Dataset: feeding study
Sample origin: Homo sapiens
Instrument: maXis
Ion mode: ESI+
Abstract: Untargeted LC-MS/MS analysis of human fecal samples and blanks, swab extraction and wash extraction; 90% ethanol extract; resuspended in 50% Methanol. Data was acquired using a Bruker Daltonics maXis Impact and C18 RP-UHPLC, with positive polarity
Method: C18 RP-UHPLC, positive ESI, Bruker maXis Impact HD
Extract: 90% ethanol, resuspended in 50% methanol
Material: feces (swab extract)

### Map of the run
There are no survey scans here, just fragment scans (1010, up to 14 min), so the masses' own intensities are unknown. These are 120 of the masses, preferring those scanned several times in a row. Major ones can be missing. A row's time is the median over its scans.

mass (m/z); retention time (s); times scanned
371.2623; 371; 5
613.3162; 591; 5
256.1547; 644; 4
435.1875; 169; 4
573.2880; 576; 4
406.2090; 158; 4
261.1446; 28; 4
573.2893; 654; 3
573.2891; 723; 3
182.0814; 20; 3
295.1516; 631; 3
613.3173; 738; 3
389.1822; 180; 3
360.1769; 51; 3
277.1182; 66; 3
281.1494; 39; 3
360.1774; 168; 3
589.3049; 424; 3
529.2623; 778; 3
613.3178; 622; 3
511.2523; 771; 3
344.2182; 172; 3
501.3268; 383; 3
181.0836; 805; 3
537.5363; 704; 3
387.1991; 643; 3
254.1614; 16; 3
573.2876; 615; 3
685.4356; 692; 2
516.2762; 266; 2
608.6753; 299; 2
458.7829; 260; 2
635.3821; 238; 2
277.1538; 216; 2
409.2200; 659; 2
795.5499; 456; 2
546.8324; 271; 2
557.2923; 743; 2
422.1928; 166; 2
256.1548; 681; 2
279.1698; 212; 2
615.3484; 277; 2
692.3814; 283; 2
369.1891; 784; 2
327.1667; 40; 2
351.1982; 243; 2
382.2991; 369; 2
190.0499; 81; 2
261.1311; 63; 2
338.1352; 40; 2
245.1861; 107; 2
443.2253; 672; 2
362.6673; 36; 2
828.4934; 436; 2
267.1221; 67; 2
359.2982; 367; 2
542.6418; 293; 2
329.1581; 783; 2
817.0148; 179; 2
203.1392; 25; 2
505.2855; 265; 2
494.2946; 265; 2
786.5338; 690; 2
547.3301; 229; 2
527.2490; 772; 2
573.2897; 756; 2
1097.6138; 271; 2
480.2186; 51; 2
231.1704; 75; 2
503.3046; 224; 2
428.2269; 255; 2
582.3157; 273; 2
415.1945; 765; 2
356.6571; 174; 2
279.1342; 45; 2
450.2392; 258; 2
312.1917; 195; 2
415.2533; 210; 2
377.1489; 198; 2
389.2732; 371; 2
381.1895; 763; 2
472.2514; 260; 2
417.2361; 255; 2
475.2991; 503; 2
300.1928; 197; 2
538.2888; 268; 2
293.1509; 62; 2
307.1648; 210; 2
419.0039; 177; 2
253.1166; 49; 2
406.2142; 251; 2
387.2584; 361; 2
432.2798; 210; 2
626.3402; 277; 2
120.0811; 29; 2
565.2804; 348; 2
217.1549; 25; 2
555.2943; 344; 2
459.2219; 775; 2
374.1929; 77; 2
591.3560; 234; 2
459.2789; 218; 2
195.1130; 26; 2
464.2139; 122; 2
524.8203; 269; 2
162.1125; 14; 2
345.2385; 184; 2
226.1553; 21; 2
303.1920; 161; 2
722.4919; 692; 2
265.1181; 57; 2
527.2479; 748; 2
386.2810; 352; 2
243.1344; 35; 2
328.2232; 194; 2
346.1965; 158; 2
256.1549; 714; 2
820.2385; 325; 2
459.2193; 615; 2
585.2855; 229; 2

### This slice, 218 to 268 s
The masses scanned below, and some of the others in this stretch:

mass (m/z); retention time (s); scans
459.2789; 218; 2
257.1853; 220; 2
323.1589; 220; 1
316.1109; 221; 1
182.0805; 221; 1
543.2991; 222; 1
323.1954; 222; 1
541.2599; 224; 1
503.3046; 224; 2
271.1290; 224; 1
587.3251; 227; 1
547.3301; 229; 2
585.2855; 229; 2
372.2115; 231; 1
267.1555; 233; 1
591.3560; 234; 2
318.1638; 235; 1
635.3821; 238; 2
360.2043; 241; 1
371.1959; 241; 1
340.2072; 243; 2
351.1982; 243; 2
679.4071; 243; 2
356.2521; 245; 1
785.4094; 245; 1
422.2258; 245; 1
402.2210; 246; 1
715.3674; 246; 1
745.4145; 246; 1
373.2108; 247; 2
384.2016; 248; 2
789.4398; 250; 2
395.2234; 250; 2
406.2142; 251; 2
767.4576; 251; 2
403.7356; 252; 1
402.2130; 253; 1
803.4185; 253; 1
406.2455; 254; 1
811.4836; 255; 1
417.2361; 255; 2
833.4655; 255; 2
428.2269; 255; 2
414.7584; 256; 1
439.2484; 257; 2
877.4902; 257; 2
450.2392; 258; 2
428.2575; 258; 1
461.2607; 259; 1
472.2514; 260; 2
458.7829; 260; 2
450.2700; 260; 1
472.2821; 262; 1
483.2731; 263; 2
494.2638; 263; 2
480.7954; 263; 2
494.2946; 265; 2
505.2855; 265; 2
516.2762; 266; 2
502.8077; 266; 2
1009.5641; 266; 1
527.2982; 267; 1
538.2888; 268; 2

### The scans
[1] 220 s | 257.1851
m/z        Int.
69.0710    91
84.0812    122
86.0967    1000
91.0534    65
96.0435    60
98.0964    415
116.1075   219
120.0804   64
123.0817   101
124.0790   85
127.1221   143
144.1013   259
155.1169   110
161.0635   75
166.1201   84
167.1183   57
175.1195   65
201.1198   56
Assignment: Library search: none. Ranked ion formulas (unconfirmed): C13H25N2O3+ 0.23. Small ions: 127.1221 C7H15N2+, 98.0964 C6H12N+, 86.0967 C5H12N+, 84.0812 C5H10N+, 69.0710 C5H9+.

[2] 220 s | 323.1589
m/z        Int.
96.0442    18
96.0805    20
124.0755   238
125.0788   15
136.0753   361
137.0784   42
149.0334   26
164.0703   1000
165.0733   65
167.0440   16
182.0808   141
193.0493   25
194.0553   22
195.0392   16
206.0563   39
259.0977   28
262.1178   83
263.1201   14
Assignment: Ion formula probably C16H23N2O5+. Confidence 0.51.
Assigned peaks:
- m/z 124.0755 C7H10NO+ (loss of C9H13NO4)
- m/z 136.0753 C8H10NO+ (loss of C8H13NO4)
- m/z 164.0703 C9H10NO2+ (loss of C7H13NO3)
- m/z 182.0808 C9H12NO3+ (loss of C7H11NO2)

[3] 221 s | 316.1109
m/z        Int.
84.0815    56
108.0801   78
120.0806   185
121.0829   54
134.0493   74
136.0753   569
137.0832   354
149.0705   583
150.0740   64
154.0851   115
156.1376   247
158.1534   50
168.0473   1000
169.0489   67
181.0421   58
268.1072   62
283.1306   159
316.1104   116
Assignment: Level 3: C16H17N3O2S | [M+H]+ | Omeprazole 4-desmethylthioether or isomer | COc1ccc2[nH]c(SCc3ncc(C)c(O)c3C)nc2c1.
Assigned peaks:
- m/z 108.0801 C7H10N+
- m/z 136.0753 C8H10NO+ (loss of C8H8N2OS)
- m/z 137.0832 C8H11NO+•
- m/z 149.0705 C8H9N2O+ (loss of C8H9NOS)
- m/z 168.0473 C8H10NOS+ (loss of C8H8N2O)
- m/z 268.1072 C15H14N3O2+ (loss of CH4S)
- m/z 283.1306 C16H17N3O2+•
- m/z 316.1104 C16H18N3O2S+ precursor

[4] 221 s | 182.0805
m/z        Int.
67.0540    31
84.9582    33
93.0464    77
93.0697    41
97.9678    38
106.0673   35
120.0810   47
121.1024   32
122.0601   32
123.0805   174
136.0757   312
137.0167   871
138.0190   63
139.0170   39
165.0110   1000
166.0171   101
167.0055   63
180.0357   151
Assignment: Ion formula probably C9H12NO3+. Much of the strong signal is not assigned to this ion.

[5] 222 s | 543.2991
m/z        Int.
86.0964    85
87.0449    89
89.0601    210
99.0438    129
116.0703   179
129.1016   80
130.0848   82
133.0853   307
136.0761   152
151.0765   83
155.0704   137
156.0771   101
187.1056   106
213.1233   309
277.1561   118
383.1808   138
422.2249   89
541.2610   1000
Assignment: Ion formula probably C24H47O13+. A better scan would help confirm this. Much of the strong signal is not assigned to this ion.

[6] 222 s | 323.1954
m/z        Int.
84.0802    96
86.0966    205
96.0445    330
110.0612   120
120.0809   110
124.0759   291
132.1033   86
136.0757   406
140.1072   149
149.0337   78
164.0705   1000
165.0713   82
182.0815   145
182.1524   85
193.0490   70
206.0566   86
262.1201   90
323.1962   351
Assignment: Ion formula probably C15H28N2NaO4+. The call may need more than this one scan. Confidence 0.59.
Assigned peaks:
- m/z 84.0802 C5H10N+
- m/z 86.0966 C5H12N+
- m/z 96.0445 C5H6NO+
- m/z 110.0612 C6H8NO+
- m/z 120.0809 C8H10N+
- m/z 124.0759 C7H10NO+ (loss of C8H18NNaO3)
- m/z 132.1033 C6H14NO2+ (loss of C9H14NNaO2)
- m/z 136.0757 C8H10NO+
- m/z 140.1072 C8H14NO+ (loss of C7H14NNaO3)
- m/z 149.0337 C5H6N2NaO2+ (loss of C10H22O2)
- m/z 164.0705 C9H10NO2+
- m/z 182.0815 C9H12NO3+
- m/z 182.1524 C9H21NNaO+ (loss of C6H7NO3)
- m/z 193.0490 C8H10NaO4+ (loss of C7H18N2)
- m/z 323.1962 C15H28N2NaO4+ precursor

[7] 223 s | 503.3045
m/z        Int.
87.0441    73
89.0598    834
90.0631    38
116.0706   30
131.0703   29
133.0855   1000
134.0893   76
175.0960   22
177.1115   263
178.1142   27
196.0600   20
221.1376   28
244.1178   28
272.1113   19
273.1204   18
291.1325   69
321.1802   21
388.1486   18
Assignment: Putatively undecaethylene glycol (C22H46O12, [M+H]+): OCCOCCOCCOCCOCCOCCOCCOCCOCCOCCOCCO.
Assigned peaks:
- m/z 87.0441 C4H7O2+
- m/z 89.0598 C4H9O2+
- m/z 131.0703 C6H11O3+
- m/z 133.0855 C6H13O3+
- m/z 175.0960 C8H15O4+
- m/z 177.1115 C8H17O4+
- m/z 221.1376 C10H21O5+

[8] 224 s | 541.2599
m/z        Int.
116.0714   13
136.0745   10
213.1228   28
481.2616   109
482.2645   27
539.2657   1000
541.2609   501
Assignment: Appears at about the same time as scan 7, and the two masses fit one molecule, C22H46O12, as [M+H]+ there and [M+K]+ here. The ion is then C22H46KO12+.

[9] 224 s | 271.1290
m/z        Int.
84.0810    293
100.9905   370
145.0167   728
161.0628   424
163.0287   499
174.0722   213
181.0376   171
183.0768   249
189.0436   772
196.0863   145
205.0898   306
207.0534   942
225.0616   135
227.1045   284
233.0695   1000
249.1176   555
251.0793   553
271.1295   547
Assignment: Probably not a sample metabolite as such: calcium adduct ion, CaC9H24N2O3Na+. Confidence 0.55.

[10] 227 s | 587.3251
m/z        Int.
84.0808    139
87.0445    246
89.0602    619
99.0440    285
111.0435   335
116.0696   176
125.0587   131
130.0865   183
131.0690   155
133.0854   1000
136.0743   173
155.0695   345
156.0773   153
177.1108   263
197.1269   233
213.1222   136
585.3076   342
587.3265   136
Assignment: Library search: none. Formula: undetermined. Small ions: 89.0602 C4H9O2+, 87.0445 C4H7O2+, 84.0808 C5H10N+.

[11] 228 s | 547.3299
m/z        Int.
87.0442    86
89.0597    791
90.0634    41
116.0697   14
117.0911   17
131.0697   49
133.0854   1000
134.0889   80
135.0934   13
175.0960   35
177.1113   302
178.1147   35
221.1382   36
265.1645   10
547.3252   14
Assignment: [M+H]+ of C24H50O13, probably dodecaethylene glycol, OCCOCCOCCOCCOCCOCCOCCOCCOCCOCCOCCOCCO. Confidence 0.83.
Assigned peaks:
- m/z 87.0442 C4H7O2+
- m/z 89.0597 C4H9O2+
- m/z 131.0697 C6H11O3+
- m/z 133.0854 C6H13O3+
- m/z 177.1113 C8H17O4+
Ranked candidates for C24H50O13 [M+H]+:
- dodecaethylene glycol, OCCOCCOCCOCCOCCOCCOCCOCCOCCOCCOCCOCCO 0.83
- other 0.17

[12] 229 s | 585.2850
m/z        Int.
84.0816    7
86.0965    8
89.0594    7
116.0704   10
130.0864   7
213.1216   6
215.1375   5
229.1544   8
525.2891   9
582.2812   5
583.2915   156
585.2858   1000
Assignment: Comes out with scan 11, and together they fit one molecule, C24H50O13, as [M+H]+ there and [M+K]+ here. Going by this scan only: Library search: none. Formula: undetermined. Small ions: 116.0704 C5H10NO2+, 86.0965 C5H12N+.

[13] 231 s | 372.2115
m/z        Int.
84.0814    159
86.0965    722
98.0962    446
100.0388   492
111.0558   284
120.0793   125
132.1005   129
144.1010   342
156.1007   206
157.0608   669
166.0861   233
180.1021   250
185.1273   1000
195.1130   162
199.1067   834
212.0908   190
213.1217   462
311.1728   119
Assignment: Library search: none. Formula: undetermined. Small ions: 157.0608 C6H9N2O3+, 111.0558 C5H7N2O+, 98.0962 C6H12N+, 86.0965 C5H12N+, 84.0814 C5H10N+.

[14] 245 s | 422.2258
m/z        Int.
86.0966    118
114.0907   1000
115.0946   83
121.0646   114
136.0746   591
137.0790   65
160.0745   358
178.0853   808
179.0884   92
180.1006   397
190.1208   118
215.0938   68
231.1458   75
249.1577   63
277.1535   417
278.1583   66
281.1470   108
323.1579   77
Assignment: C21H32N3O6+; most likely C21H31N3O6 as [M+H]+. No structure assigned. Confidence 0.74.
Assigned peaks:
- m/z 86.0966 C5H12N+
- m/z 114.0907 C6H12NO+
- m/z 121.0646 C8H9O+

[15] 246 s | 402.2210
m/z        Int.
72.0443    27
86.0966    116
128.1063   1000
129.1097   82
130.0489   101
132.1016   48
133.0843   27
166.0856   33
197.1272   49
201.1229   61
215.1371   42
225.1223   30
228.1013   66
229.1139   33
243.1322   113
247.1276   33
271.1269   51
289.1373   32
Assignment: Ion formula probably C18H32N3O7+. Confidence 0.66.
Assigned peaks:
- m/z 86.0966 C5H12N+
- m/z 128.1063 C7H14NO+
- m/z 132.1016 C6H14NO2+
- m/z 201.1229 C9H17N2O3+

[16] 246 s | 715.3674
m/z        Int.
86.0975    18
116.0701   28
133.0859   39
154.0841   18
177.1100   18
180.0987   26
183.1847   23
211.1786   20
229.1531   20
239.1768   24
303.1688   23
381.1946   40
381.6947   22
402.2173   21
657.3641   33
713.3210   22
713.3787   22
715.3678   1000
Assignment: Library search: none. Formula: undetermined. Small ions: 116.0701 C5H10NO2+, 86.0975 C5H12N+.

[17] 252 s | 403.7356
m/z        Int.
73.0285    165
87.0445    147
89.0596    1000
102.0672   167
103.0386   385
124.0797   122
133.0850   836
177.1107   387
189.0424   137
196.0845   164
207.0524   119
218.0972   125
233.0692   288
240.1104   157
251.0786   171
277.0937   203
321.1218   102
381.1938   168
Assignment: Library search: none. Formula: undetermined. Small ions: 103.0386 C4H7O3+, 89.0596 C4H9O2+, 87.0445 C4H7O2+, 73.0285 C3H5O2+.

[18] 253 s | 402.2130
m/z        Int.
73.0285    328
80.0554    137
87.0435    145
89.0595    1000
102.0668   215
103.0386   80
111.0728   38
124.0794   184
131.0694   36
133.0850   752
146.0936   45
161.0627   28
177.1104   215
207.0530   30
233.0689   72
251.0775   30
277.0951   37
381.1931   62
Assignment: Ion formula probably C19H32NO8+. Confidence 0.53.
Assigned peaks:
- m/z 73.0285 C3H5O2+
- m/z 87.0435 C4H7O2+
- m/z 89.0595 C4H9O2+
- m/z 103.0386 C4H7O3+

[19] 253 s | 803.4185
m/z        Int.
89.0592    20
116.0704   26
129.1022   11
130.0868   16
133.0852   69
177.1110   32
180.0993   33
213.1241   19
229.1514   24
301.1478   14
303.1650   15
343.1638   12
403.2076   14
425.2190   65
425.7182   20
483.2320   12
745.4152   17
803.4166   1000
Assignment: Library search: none. Formula: undetermined. Small ions: 116.0704 C5H10NO2+, 89.0592 C4H9O2+.

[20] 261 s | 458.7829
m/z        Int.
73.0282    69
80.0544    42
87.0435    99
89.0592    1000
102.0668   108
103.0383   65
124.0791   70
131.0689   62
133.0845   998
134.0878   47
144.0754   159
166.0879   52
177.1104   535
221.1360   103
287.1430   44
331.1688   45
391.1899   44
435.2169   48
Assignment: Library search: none. Formula: undetermined. Small ions: 166.0879 C9H12NO2+, 103.0383 C4H7O3+, 89.0592 C4H9O2+, 87.0435 C4H7O2+, 73.0282 C3H5O2+.

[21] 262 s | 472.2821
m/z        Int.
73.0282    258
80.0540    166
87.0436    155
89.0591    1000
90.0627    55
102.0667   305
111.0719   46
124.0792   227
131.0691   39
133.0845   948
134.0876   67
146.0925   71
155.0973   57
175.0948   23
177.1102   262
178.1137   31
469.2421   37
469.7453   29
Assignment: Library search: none. Formula: undetermined. Small ions: 89.0591 C4H9O2+, 87.0436 C4H7O2+, 73.0282 C3H5O2+.

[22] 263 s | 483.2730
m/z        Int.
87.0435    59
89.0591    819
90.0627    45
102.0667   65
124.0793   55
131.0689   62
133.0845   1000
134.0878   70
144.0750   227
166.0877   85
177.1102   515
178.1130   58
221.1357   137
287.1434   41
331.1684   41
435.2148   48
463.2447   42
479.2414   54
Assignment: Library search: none. Formula: undetermined. Small ions: 89.0591 C4H9O2+, 87.0435 C4H7O2+.

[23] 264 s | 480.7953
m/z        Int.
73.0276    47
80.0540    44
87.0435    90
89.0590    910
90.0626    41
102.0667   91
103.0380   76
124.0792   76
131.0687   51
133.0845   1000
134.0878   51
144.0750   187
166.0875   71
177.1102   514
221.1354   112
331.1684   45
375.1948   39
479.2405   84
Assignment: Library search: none. Formula: undetermined. Small ions: 103.0380 C4H7O3+, 89.0590 C4H9O2+, 87.0435 C4H7O2+.

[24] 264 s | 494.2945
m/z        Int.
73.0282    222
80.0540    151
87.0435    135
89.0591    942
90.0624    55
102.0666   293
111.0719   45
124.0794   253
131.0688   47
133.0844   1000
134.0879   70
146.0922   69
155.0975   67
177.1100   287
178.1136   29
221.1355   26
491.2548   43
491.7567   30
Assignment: Ion formula probably C27H44NO5S+. A better scan would help confirm this.

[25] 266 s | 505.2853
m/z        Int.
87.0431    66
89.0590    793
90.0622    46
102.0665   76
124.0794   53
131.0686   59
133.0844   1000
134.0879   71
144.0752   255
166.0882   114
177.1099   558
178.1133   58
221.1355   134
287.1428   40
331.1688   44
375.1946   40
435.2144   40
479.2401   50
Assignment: Ion formula C21H45O13+; adduct and structure open. A better scan would help confirm this. Much of the strong signal is not assigned to this ion.

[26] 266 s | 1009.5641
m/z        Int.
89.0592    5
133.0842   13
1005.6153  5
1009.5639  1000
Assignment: Ion formula probably C42H89O26+. Another ion of the same compound would help confirm this.

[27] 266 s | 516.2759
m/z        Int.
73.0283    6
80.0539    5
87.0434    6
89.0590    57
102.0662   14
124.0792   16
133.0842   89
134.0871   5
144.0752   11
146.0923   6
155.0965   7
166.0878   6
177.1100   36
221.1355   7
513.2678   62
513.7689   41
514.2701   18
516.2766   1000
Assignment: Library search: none. Formula: undetermined. Small ions: 146.0923 C5H12N3O2+, 89.0590 C4H9O2+, 87.0434 C4H7O2+, 73.0283 C3H5O2+.

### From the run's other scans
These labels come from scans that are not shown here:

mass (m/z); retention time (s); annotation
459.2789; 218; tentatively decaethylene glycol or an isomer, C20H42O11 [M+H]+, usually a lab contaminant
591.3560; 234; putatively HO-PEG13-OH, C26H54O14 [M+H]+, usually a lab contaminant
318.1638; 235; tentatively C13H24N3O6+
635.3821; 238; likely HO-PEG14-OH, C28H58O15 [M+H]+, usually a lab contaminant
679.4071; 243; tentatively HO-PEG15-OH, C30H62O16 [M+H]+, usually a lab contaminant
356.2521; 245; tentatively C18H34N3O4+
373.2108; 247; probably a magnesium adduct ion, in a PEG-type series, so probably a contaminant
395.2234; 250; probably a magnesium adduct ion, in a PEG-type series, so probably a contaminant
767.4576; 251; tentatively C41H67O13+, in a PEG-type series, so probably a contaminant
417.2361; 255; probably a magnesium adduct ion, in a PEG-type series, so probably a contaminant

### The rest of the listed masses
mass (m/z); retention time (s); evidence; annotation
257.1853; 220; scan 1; unassigned
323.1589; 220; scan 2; tentatively C16H23N2O5+
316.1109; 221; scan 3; tentatively Omeprazole 4-desmethylthioether or an isomer, C16H17N3O2S [M+H]+
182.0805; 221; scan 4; tentatively C9H12NO3+ (the spectrum may be mixed)
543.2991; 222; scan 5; tentatively C24H47O13+ (the spectrum may be mixed)
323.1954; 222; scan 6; tentatively C15H28N2NaO4+
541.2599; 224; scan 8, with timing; probably [M+K]+ of the molecule that gives 503.3046 (putatively undecaethylene glycol), usually a lab contaminant
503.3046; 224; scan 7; putatively undecaethylene glycol, C22H46O12 [M+H]+, usually a lab contaminant
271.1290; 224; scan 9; probably a calcium adduct ion
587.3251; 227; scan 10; unassigned
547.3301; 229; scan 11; likely dodecaethylene glycol, C24H50O13 [M+H]+, usually a lab contaminant
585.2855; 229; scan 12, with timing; probably [M+K]+ of the molecule that gives 547.3301 (likely dodecaethylene glycol), usually a lab contaminant
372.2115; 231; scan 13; unassigned
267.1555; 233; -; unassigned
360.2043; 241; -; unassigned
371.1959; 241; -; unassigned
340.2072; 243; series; likely a PEG-type polymer or detergent, in a series with steps of C2H4O
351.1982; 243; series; likely a PEG-type polymer or detergent, in a series with steps of C2H4O
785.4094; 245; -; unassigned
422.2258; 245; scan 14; probably C21H31N3O6 [M+H]+
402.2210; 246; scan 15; tentatively C18H32N3O7+
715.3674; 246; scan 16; unassigned
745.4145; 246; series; likely a PEG-type polymer or detergent, in a series with steps of C2H4O
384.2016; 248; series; likely a PEG-type polymer or detergent, in a series with steps of C2H4O
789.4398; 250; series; likely a PEG-type polymer or detergent, in a series with steps of C2H4O
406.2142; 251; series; likely a PEG-type polymer or detergent, in a series with steps of C2H4O
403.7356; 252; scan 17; unassigned
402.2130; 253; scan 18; tentatively C19H32NO8+
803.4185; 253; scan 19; unassigned
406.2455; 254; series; likely a PEG-type polymer or detergent, in a series with steps of C2H4O
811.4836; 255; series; likely a PEG-type polymer or detergent, in a series with steps of C2H4O
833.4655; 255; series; likely a PEG-type polymer or detergent, in a series with steps of C2H4O
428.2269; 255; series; likely a PEG-type polymer or detergent, in a series with steps of C2H4O
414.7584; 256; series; likely a PEG-type polymer or detergent, in a series with steps of C2H4O
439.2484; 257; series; likely a PEG-type polymer or detergent, in a series with steps of C2H4O
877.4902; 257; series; likely a PEG-type polymer or detergent, in a series with steps of C2H4O
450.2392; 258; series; likely a PEG-type polymer or detergent, in a series with steps of C2H4O
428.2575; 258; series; likely a PEG-type polymer or detergent, in a series with steps of C2H4O
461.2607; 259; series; likely a PEG-type polymer or detergent, in a series with steps of C2H4O
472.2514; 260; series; likely a PEG-type polymer or detergent, in a series with steps of C2H4O
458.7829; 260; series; likely a PEG-type polymer or detergent, in a series with steps of C2H4O
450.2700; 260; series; likely a PEG-type polymer or detergent, in a series with steps of C2H4O
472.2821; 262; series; likely a PEG-type polymer or detergent, in a series with steps of C2H4O
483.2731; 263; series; likely a PEG-type polymer or detergent, in a series with steps of C2H4O
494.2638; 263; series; likely a PEG-type polymer or detergent, in a series with steps of C2H4O
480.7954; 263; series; likely a PEG-type polymer or detergent, in a series with steps of C2H4O
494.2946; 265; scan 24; tentatively C27H44NO5S+, in a PEG-type series, so probably a contaminant
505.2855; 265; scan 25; probably C21H45O13+ (the spectrum may be mixed), in a PEG-type series, so probably a contaminant
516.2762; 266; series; likely a PEG-type polymer or detergent, in a series with steps of C2H4O
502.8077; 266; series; likely a PEG-type polymer or detergent, in a series with steps of C2H4O
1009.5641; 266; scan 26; tentatively C42H89O26+, in a PEG-type series, so probably a contaminant
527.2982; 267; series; likely a PEG-type polymer or detergent, in a series with steps of C2H4O
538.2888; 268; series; likely a PEG-type polymer or detergent, in a series with steps of C2H4O

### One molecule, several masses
- At 224 s, 2 masses probably come from one molecule, putatively undecaethylene glycol (C22H46O12), usually a lab contaminant: 503.3046 [M+H]+ and 541.2599 [M+K]+.
- At 229 s, 2 masses probably come from one molecule, likely dodecaethylene glycol (C24H50O13), usually a lab contaminant: 547.3301 [M+H]+ and 585.2855 [M+K]+.